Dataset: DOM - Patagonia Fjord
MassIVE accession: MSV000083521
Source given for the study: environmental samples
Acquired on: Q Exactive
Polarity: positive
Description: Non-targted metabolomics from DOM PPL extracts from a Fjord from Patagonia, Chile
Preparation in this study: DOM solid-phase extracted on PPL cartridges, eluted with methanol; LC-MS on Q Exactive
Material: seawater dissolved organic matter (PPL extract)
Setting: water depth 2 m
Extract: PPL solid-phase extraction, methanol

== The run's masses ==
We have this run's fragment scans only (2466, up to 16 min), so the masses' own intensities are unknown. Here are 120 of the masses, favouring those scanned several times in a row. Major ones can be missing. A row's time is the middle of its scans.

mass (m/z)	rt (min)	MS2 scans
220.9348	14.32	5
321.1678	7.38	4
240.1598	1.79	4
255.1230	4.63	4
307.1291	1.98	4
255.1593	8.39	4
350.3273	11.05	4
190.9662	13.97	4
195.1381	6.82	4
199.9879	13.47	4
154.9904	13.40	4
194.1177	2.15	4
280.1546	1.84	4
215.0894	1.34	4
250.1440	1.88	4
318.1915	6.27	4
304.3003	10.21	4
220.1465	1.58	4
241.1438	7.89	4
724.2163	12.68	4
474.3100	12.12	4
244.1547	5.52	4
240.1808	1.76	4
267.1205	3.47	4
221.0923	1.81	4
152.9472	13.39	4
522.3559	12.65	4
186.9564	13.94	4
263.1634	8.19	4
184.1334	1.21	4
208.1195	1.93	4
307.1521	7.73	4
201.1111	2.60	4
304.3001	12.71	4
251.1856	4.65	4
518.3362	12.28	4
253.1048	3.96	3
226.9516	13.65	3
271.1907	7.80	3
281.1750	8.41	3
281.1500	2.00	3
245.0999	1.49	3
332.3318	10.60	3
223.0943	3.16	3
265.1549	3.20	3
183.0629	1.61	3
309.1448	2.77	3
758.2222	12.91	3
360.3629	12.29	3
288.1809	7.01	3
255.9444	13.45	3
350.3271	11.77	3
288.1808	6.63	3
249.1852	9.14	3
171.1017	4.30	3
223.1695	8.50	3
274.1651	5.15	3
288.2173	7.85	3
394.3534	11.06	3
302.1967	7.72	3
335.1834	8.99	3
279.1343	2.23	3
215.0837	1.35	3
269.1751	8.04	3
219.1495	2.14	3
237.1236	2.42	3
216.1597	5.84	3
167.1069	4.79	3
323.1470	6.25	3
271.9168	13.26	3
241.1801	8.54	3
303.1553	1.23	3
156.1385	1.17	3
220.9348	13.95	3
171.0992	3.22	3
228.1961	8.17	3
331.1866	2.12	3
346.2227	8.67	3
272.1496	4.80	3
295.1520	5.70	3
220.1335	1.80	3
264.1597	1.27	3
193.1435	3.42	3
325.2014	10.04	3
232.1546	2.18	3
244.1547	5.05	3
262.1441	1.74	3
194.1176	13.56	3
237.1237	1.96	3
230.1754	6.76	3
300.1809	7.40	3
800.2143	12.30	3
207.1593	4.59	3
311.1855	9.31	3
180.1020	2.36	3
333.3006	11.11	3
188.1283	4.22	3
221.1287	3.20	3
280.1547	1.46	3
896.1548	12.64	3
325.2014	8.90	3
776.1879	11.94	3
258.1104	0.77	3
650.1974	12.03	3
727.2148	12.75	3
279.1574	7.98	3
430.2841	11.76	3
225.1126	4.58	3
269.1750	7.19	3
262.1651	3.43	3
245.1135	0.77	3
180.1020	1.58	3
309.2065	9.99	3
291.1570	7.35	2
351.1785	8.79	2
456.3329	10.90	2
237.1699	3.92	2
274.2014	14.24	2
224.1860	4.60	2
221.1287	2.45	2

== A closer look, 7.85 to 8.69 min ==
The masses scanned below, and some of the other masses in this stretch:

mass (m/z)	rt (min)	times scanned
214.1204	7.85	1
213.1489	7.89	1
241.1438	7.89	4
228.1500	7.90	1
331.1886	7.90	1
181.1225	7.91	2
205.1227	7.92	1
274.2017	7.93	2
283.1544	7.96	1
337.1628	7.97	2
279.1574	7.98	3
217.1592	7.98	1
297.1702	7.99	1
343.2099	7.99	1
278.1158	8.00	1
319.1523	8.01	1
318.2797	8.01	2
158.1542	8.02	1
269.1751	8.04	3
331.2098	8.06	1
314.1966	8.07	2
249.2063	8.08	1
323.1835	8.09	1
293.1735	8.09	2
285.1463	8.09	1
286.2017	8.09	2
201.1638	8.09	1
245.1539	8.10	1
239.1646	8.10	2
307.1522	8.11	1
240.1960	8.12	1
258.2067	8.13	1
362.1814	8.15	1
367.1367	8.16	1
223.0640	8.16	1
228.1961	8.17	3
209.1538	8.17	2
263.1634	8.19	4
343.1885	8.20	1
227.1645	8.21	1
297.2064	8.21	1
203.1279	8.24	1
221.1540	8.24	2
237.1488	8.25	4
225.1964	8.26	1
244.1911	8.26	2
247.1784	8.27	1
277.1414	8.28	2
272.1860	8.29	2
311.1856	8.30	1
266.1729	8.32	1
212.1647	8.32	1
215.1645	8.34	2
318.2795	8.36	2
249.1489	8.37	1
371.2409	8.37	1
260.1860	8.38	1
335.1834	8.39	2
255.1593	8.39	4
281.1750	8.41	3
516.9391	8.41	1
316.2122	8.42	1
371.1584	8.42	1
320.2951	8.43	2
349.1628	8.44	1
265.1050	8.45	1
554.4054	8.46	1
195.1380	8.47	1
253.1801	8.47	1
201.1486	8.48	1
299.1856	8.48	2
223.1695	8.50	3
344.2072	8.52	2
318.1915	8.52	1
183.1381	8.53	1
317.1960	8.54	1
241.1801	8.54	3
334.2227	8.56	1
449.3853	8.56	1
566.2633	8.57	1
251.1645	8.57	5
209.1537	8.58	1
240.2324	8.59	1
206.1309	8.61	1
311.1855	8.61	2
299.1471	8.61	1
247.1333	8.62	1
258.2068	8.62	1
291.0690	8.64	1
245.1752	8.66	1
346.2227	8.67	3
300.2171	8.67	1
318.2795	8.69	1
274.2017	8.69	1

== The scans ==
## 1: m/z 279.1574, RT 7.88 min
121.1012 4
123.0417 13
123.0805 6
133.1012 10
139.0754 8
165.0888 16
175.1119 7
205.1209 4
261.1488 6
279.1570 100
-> C14H24NaO4+; most likely C14H24O4 as [M+Na]+. No structure assigned. This ion alone may not settle the call.

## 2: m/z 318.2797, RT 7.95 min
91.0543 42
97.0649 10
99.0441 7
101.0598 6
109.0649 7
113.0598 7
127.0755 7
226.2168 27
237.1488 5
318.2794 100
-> Fragments: 226.2168 C14H28NO+, 109.0649 C7H9O+, 97.0649 C6H9O+, 91.0543 C7H7+. Ion formula probably C21H36NO+.

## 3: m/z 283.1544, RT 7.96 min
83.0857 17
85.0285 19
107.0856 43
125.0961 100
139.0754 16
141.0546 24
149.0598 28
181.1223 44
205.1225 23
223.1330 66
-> Losses from the precursor: C2H4O2 to 223.1330. Fragment formulas: 223.1330 C13H19O3+, 181.1223 C11H17O2+, 125.0961 C8H13O+, 107.0856 C8H11+. C15H23O5+; most likely C15H22O5 as [M+H]+. No structure assigned.

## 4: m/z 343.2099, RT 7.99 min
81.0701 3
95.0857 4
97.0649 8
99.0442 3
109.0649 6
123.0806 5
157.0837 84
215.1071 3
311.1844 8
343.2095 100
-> C16H32NaO6+; most likely C16H32O6 as [M+Na]+. No structure assigned. This ion alone may not settle the call.

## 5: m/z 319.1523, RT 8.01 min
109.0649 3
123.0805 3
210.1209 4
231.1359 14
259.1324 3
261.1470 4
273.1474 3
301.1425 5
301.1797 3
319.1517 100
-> Losses from the precursor: H2O to 301.1425, CH2O2 to 273.1474. Assigned product ions: 261.1470 C14H22NaO3+, 259.1324 C16H19O3+, 231.1359 C13H20NaO2+. Ion formula probably C16H24NaO5+.

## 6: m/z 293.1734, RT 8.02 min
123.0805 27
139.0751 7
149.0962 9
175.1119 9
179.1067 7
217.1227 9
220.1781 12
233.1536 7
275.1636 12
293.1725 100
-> Losses from the precursor: H2O to 275.1636. C15H26NaO4+; most likely C15H26O4 as [M+Na]+. No structure assigned. A better scan would help confirm this.

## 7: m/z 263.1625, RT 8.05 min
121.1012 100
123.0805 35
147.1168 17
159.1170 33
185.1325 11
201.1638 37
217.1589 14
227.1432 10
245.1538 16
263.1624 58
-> Ion formula probably C14H24NaO3+. This ion alone may not settle the call.

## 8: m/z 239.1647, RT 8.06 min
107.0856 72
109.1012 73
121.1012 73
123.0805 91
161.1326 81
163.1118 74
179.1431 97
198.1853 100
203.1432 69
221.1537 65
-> Losses from the precursor: H2O to 221.1537, 2 H2O to 203.1432, C2H4O2 to 179.1431. Fragments: 179.1431 C12H19O+, 163.1118 C11H15O+, 161.1326 C12H17+, 109.1012 C8H13+. C14H23O3+; most likely C14H22O3 as [M+H]+. No structure assigned.

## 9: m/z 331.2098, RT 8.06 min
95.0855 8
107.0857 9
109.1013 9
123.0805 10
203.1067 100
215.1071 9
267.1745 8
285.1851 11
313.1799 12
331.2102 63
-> Fragments with one fitting formula: 109.1013 C8H13+, 107.0857 C8H11+, 95.0855 C7H11+. No formula scored well. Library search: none.

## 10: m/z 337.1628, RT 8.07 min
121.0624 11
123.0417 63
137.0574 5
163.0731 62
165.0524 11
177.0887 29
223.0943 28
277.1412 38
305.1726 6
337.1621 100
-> Losses from the precursor: C2H4O2 to 277.1412. Fragment formulas: 163.0731 C8H12NaO2+, 123.0417 C5H8NaO2+. C16H26NaO6+; most likely C16H26O6 as [M+Na]+. No structure assigned.

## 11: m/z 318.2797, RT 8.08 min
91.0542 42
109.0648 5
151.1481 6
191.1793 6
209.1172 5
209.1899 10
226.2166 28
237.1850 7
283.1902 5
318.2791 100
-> Fragments: 226.2166 C14H28NO+, 209.1899 C14H25O+, 151.1481 C11H19+, 91.0542 C7H7+. C21H36NO+; most likely C21H36NO as [M]+. No structure assigned.
Ranked candidates for C21H36NO [M]+: CC(=O)CCCCCCCCCC[N+](C)(C)Cc1ccccc1 (in silico) 17% | none of these 83%

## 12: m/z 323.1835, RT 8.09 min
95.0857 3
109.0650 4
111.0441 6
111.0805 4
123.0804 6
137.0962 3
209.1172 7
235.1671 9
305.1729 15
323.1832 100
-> Losses from the precursor: H2O to 305.1729. Fragments: 305.1729 C16H26NaO4+, 235.1671 C13H24NaO2+, 209.1172 C12H17O3+. Ion formula probably C16H28NaO5+.

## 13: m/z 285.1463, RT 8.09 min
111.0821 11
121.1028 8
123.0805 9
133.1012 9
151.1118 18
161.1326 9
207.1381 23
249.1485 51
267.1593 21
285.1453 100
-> Ion formula probably C16H22NaO3+. This ion alone may not settle the call.

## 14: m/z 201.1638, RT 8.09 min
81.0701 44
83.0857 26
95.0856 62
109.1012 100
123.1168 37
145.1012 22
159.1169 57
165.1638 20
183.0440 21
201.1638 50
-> Fragment formulas: 159.1169 C12H15+, 109.1012 C8H13+, 95.0856 C7H11+, 81.0701 C6H9+. Ion formula C15H21+; adduct and structure open.

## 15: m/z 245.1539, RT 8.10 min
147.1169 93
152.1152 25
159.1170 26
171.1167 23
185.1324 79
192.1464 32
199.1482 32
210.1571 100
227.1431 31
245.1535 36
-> Losses from the precursor: H2O to 227.1431, CH2O2 to 199.1482, C2H4O2 to 185.1324. Fragments: 199.1482 C15H19+, 185.1324 C14H17+, 147.1169 C11H15+. Ion formula C16H21O2+; adduct and structure open.

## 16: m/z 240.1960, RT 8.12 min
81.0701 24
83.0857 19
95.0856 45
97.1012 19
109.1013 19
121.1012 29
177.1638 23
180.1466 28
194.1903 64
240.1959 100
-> Fragment formulas: 194.1903 C13H24N+, 95.0856 C7H11+, 81.0701 C6H9+. Ion formula C14H26NO2+; adduct and structure open.

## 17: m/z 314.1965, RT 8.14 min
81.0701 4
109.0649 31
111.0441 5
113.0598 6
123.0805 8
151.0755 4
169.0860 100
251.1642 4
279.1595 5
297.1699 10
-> Assigned ions: 297.1699 C16H25O5+, 169.0860 C9H13O3+, 109.0649 C7H9O+. C16H28NO5+; most likely C16H24O5 as [M+NH4]+. No structure assigned.

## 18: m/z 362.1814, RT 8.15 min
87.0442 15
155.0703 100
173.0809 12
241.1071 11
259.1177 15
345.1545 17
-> Losses from the precursor: NH3 to 345.1545. Peaks explained: 345.1545 C16H25O8+, 259.1177 C12H19O6+, 241.1071 C12H17O5+, 173.0809 C8H13O4+, 155.0703 C8H11O3+, 87.0442 C4H7O2+. [M+NH4]+ of C16H24O8; best candidate, uncertain: CC1CC(=O)OC(C)CC(=O)OC(C)CC(=O)OC(C)CC(=O)O1.
Ranked candidates for C16H24O8 [M+NH4]+: CC1CC(=O)OC(C)CC(=O)OC(C)CC(=O)OC(C)CC(=O)O1 60% | none of these 40%

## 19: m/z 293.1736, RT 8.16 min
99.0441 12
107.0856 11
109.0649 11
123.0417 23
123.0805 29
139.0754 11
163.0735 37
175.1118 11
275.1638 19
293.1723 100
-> Losses from the precursor: H2O to 275.1638. Fragments with one fitting formula: 139.0754 C8H11O2+, 109.0649 C7H9O+, 107.0856 C8H11+, 99.0441 C5H7O2+. No formula scored well. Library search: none.

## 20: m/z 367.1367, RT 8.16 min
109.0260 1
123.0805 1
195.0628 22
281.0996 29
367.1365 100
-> Comes out with scan 18, and together they fit one molecule, C16H24O8, as [M+NH4]+ there and [M+Na]+ here. So this ion is probably C16H24NaO8+.

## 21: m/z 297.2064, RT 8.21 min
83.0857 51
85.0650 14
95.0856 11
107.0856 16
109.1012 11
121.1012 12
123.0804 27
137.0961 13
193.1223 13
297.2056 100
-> Ion formula C17H29O4+; adduct and structure open.

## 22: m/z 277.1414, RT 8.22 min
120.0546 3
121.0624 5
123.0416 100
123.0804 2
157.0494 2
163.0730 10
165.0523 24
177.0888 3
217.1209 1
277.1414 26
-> Assigned ions: 165.0523 C7H10NaO3+, 123.0416 C5H8NaO2+. Ion formula probably C14H22NaO4+.

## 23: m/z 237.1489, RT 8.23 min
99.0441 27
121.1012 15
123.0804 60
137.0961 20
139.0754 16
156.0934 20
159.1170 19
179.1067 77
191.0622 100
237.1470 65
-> Fragments with one fitting formula: 159.1170 C12H15+, 139.0754 C8H11O2+, 137.0961 C9H13O+, 99.0441 C5H7O2+. No formula scored well. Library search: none.

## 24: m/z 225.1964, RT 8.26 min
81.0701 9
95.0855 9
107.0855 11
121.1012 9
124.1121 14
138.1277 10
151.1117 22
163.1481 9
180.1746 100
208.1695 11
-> Fragment formulas: 180.1746 C12H22N+, 151.1117 C10H15O+, 124.1121 C8H14N+, 107.0855 C8H11+. Ion formula C13H25N2O+; adduct and structure open.

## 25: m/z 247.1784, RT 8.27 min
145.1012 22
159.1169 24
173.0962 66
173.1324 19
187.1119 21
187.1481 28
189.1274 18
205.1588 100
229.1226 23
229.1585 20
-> No formula scored well. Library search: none.

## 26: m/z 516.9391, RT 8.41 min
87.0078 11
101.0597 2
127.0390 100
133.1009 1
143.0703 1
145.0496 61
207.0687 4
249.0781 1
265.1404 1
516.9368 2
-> Fragments with one fitting formula: 145.0496 C6H9O4+, 127.0390 C6H7O3+, 87.0078 C3H3O3+. No formula scored well. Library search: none.

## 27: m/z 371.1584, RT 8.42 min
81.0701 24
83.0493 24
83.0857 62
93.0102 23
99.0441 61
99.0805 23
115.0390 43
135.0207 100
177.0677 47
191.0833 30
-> Fragments with one fitting formula: 115.0390 C5H7O3+, 99.0441 C5H7O2+, 83.0857 C6H11+, 83.0493 C5H7O+, 81.0701 C6H9+. No formula scored well. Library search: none.

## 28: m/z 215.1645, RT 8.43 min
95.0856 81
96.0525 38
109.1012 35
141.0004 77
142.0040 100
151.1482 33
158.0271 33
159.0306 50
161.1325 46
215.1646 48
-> Losses from the precursor: 3 H2O to 161.1325, CH2O2 + H2O to 151.1482. Fragment formulas: 161.1325 C12H17+, 95.0856 C7H11+. C12H23O3+; most likely C12H22O3 as [M+H]+. No structure assigned.

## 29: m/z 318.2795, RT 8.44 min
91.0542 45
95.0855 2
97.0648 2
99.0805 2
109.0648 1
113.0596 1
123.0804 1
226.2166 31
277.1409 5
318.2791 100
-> Peaks explained: 226.2166 C14H28NO+, 99.0805 C6H11O+, 97.0648 C6H9O+, 91.0542 C7H7+. C21H36NO+; most likely C21H36NO as [M]+. No structure assigned. Likely class: Benzene and substituted derivatives.
Ranked candidates for C21H36NO [M]+: CC(=O)CCCCCCCCCC[N+](C)(C)Cc1ccccc1 (in silico) 23% | none of these 77%

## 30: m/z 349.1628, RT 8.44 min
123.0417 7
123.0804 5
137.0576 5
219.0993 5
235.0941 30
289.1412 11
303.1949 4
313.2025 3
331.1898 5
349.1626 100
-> Losses from the precursor: C2H4O2 to 289.1412. Assigned ions: 289.1412 C15H22NaO4+, 235.0941 C11H16NaO4+, 123.0417 C5H8NaO2+. C17H26NaO6+; most likely C17H26O6 as [M+Na]+. No structure assigned.

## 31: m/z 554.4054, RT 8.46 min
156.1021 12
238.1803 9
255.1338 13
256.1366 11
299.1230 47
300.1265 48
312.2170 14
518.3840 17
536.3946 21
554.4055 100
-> Losses from the precursor: H2O to 536.3946, 2 H2O to 518.3840. Ion formula C31H56NO7+; adduct and structure open. A better scan would help confirm this.

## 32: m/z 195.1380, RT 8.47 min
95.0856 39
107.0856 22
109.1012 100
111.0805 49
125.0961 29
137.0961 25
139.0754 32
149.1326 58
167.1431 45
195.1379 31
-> Fragments: 167.1431 C11H19O+, 149.1326 C11H17+, 139.0754 C8H11O2+, 111.0805 C7H11O+, 109.1012 C8H13+, 95.0856 C7H11+. Ion formula C12H19O2+; adduct and structure open.

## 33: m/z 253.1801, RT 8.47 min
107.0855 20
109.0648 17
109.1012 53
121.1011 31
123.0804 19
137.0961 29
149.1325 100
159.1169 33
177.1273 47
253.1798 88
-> Assigned ions: 149.1325 C11H17+, 109.1012 C8H13+. C15H25O3+; most likely C15H24O3 as [M+H]+. No structure assigned.

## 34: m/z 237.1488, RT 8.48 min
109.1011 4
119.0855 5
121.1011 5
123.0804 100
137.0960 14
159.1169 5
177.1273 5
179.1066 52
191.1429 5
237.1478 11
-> Assigned ions: 179.1066 C11H15O2+, 137.0960 C9H13O+. Ion formula C14H21O3+; adduct and structure open.

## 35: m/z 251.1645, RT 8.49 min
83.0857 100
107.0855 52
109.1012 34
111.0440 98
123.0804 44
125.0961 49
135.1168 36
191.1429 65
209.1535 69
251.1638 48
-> C15H23O3+; most likely C15H22O3 as [M+H]+. No structure assigned.

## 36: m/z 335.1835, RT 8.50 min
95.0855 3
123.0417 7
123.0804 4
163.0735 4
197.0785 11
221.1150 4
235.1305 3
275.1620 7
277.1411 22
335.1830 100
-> Losses from the precursor: C2H4O2 to 275.1620. C17H28NaO5+; most likely C17H28O5 as [M+Na]+. No structure assigned. A better scan would help confirm this.

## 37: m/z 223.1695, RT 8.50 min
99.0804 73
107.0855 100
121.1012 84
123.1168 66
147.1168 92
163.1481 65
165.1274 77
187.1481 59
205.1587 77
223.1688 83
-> Fragments: 165.1274 C11H17O+, 147.1168 C11H15+, 107.0855 C8H11+. Ion formula C14H23O2+; adduct and structure open.

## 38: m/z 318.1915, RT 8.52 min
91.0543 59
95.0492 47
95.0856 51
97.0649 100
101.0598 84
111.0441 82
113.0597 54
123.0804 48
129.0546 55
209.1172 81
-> Fragments: 209.1172 C12H17O3+, 111.0441 C6H7O2+, 101.0598 C5H9O2+, 97.0649 C6H9O+. Ion formula probably C15H28NO6+.

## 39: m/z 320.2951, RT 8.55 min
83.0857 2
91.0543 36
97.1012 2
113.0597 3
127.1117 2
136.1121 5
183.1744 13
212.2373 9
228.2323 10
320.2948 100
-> Assigned product ions: 228.2323 C14H30NO+, 212.2373 C14H30N+, 183.1744 C12H23O+, 91.0543 C7H7+. C21H38NO+; most likely C21H38NO as [M]+. No structure assigned. Likely class: Benzene and substituted derivatives.

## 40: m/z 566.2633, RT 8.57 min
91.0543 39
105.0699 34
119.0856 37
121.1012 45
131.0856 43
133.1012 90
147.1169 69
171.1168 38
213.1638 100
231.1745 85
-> Assigned ions: 213.1638 C16H21+, 133.1012 C10H13+. Tentatively the lipid SQMG 16:4 (C25H40O11S, [M+NH4]+).

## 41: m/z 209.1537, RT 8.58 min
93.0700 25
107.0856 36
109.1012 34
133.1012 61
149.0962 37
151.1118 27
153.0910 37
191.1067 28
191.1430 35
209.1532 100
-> Fragments: 191.1430 C13H19O+, 153.0910 C9H13O2+, 149.0962 C10H13O+, 133.1012 C10H13+, 109.1012 C8H13+, 107.0856 C8H11+. Ion formula C13H21O2+; adduct and structure open.

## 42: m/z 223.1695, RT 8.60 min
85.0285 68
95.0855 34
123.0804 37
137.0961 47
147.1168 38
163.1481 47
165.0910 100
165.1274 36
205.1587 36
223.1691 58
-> Assigned product ions: 165.0910 C10H13O2+, 85.0285 C4H5O2+. Ion formula C14H23O2+; adduct and structure open.

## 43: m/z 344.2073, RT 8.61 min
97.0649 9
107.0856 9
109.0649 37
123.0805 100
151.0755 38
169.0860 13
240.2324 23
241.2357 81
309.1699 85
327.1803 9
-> Appears at about the same time as scan 30, and the two masses fit one molecule, C17H26O6, as [M+Na]+ there and [M+NH4]+ here. That would make the ion C17H30NO6+.

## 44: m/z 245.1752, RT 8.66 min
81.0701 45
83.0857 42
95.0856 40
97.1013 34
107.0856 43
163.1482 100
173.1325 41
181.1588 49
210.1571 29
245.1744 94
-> Fragment formulas: 181.1588 C12H21O+, 163.1482 C12H19+, 81.0701 C6H9+. [M+H]+ of C13H24O4. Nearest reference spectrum Brassylic acid, O=C(O)CCCCCCCCCCCC(=O)O; the fit is partial, so an isomer is as likely. Chain isomers are possible.

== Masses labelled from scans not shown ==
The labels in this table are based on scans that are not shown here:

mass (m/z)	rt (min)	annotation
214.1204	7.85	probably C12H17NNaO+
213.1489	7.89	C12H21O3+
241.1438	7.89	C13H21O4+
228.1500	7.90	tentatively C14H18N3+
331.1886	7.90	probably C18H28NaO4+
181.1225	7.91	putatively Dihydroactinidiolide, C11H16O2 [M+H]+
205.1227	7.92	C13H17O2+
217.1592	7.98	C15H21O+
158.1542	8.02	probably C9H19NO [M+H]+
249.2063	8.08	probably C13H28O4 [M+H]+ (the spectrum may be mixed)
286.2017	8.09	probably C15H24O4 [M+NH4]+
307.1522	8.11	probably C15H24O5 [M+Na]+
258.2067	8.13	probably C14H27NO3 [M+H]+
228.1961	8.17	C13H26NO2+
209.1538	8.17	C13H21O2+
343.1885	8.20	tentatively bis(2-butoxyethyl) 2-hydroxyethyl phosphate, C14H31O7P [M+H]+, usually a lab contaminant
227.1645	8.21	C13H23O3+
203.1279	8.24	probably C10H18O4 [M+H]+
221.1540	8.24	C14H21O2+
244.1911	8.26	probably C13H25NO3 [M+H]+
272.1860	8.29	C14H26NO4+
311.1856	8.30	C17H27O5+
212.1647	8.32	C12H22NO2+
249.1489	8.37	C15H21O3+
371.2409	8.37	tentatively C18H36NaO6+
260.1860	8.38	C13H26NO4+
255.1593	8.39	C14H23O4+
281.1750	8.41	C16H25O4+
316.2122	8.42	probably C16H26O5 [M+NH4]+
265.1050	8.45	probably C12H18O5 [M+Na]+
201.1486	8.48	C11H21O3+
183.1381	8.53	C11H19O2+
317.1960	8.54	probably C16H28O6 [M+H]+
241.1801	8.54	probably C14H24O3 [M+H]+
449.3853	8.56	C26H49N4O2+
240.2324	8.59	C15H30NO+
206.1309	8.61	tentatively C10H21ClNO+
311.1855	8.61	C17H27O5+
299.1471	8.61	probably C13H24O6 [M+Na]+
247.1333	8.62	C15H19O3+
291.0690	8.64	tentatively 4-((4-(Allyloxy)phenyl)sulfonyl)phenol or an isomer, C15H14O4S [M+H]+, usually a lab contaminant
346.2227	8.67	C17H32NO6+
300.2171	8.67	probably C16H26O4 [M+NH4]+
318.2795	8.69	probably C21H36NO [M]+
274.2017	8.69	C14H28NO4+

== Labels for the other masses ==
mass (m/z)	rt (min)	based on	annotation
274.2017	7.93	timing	probably [M+NH4]+ of the molecule that gives 279.1574 (C14H24O4)
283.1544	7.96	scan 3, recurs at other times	probably C15H22O5 [M+H]+ (perhaps background, or a peak's tail)
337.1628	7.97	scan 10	probably C16H26O6 [M+Na]+
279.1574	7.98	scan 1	probably C14H24O4 [M+Na]+
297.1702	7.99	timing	probably [M+H]+ of the molecule that gives 314.1966 (C16H24O5)
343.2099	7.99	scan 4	probably C16H32O6 [M+Na]+
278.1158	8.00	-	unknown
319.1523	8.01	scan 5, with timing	probably [M+Na]+ of the molecule that gives 314.1966 (C16H24O5)
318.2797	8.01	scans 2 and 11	probably C21H36NO [M]+
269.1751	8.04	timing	probably [M+H]+ of the molecule that gives 286.2017 (C15H24O4)
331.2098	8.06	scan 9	unknown
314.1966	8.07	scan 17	probably C16H24O5 [M+NH4]+
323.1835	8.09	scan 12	tentatively C16H28NaO5+
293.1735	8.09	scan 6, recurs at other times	probably C15H26O4 [M+Na]+ (perhaps background, or a peak's tail)
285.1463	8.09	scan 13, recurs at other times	tentatively C16H22NaO3+ (perhaps background, or a peak's tail)
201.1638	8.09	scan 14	C15H21+
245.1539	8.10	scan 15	C16H21O2+
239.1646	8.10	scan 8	probably C14H22O3 [M+H]+
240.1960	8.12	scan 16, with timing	probably [M+H-H2O]+ of the molecule that gives 258.2067 (C14H27NO3)
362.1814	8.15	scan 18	tentatively CC1CC(=O)OC(C)CC(=O)OC(C)CC(=O)OC(C)CC(=O)O1, C16H24O8 [M+NH4]+
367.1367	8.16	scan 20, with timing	probably [M+Na]+ of the molecule that gives 362.1814 (tentatively CC1CC(=O)OC(C)CC(=O)OC(C)CC(=O)OC(C)CC(=O)O1)
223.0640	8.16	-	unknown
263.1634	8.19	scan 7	tentatively C14H24NaO3+
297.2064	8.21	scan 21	C17H29O4+
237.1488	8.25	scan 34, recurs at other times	C14H21O3+ (perhaps background, or a peak's tail)
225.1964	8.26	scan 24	C13H25N2O+
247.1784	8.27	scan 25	unknown
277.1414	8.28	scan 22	tentatively C14H22NaO4+
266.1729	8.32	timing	probably [M+Na]+ of the molecule that gives 244.1911 (C13H25NO3)
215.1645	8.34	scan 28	probably C12H22O3 [M+H]+
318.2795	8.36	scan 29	probably C21H36NO [M]+
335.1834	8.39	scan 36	probably C17H28O5 [M+Na]+
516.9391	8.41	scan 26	unknown
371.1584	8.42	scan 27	unknown
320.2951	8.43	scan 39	probably C21H38NO [M]+
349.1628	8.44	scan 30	probably C17H26O6 [M+Na]+
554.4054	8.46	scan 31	probably C31H56NO7+
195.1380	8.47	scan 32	C12H19O2+
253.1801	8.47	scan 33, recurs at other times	probably C15H24O3 [M+H]+ (perhaps background, or a peak's tail)
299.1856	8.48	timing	probably [M+H]+ of the molecule that gives 316.2122 (C16H26O5)
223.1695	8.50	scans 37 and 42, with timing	probably [M+H-H2O]+ of the molecule that gives 241.1801 (C14H24O3)
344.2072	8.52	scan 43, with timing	probably [M+NH4]+ of the molecule that gives 349.1628 (C17H26O6)
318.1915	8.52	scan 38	tentatively C15H28NO6+
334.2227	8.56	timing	probably [M+NH4]+ of the molecule that gives 317.1960 (C16H28O6)
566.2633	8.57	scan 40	tentatively SQMG 16:4, C25H40O11S [M+NH4]+
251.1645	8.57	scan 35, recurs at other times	probably C15H22O3 [M+H]+ (perhaps background, or a peak's tail)
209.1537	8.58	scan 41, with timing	probably [M+H-2H2O]+ of the molecule that gives 245.1752 (tentatively Brassylic acid or an isomer), usually a lab contaminant
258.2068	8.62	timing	probably [M+NH4]+ of the molecule that gives 241.1801 (C14H24O3)
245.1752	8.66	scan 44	tentatively Brassylic acid or an isomer, C13H24O4 [M+H]+, usually a lab contaminant

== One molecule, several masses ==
- At 7.98 min, 2 masses probably come from one molecule, C14H24O4: 279.1574 [M+Na]+ and 274.2017 [M+NH4]+.
- At 8.07 min, 3 masses probably come from one molecule, C16H24O5: 314.1966 [M+NH4]+, 297.1702 [M+H]+ and 319.1523 [M+Na]+.
- At 8.09 min, 2 masses probably come from one molecule, C15H24O4: 286.2017 [M+NH4]+ and 269.1751 [M+H]+.
- At 8.13 min, 2 masses probably come from one molecule, C14H27NO3: 258.2067 [M+H]+ and 240.1960 [M+H-H2O]+.
- At 8.15 min, 2 masses probably come from one molecule, tentatively CC1CC(=O)OC(C)CC(=O)OC(C)CC(=O)OC(C)CC(=O)O1 (C16H24O8): 362.1814 [M+NH4]+ and 367.1367 [M+Na]+.
- At 8.26 min, 2 masses probably come from one molecule, C13H25NO3: 244.1911 [M+H]+ and 266.1729 [M+Na]+.
- At 8.42 min, 2 masses probably come from one molecule, C16H26O5: 316.2122 [M+NH4]+ and 299.1856 [M+H]+.
- At 8.44 min, 2 masses probably come from one molecule, C17H26O6: 349.1628 [M+Na]+ and 344.2072 [M+NH4]+.
- At 8.54 min, 2 masses probably come from one molecule, C16H28O6: 317.1960 [M+H]+ and 334.2227 [M+NH4]+.
- At 8.54 min, 3 masses probably come from one molecule, C14H24O3: 241.1801 [M+H]+, 258.2068 [M+NH4]+ and 223.1695 [M+H-H2O]+.
- At 8.66 min, 2 masses probably come from one molecule, tentatively Brassylic acid or an isomer (C13H24O4), usually a lab contaminant: 245.1752 [M+H]+ and 209.1537 [M+H-2H2O]+.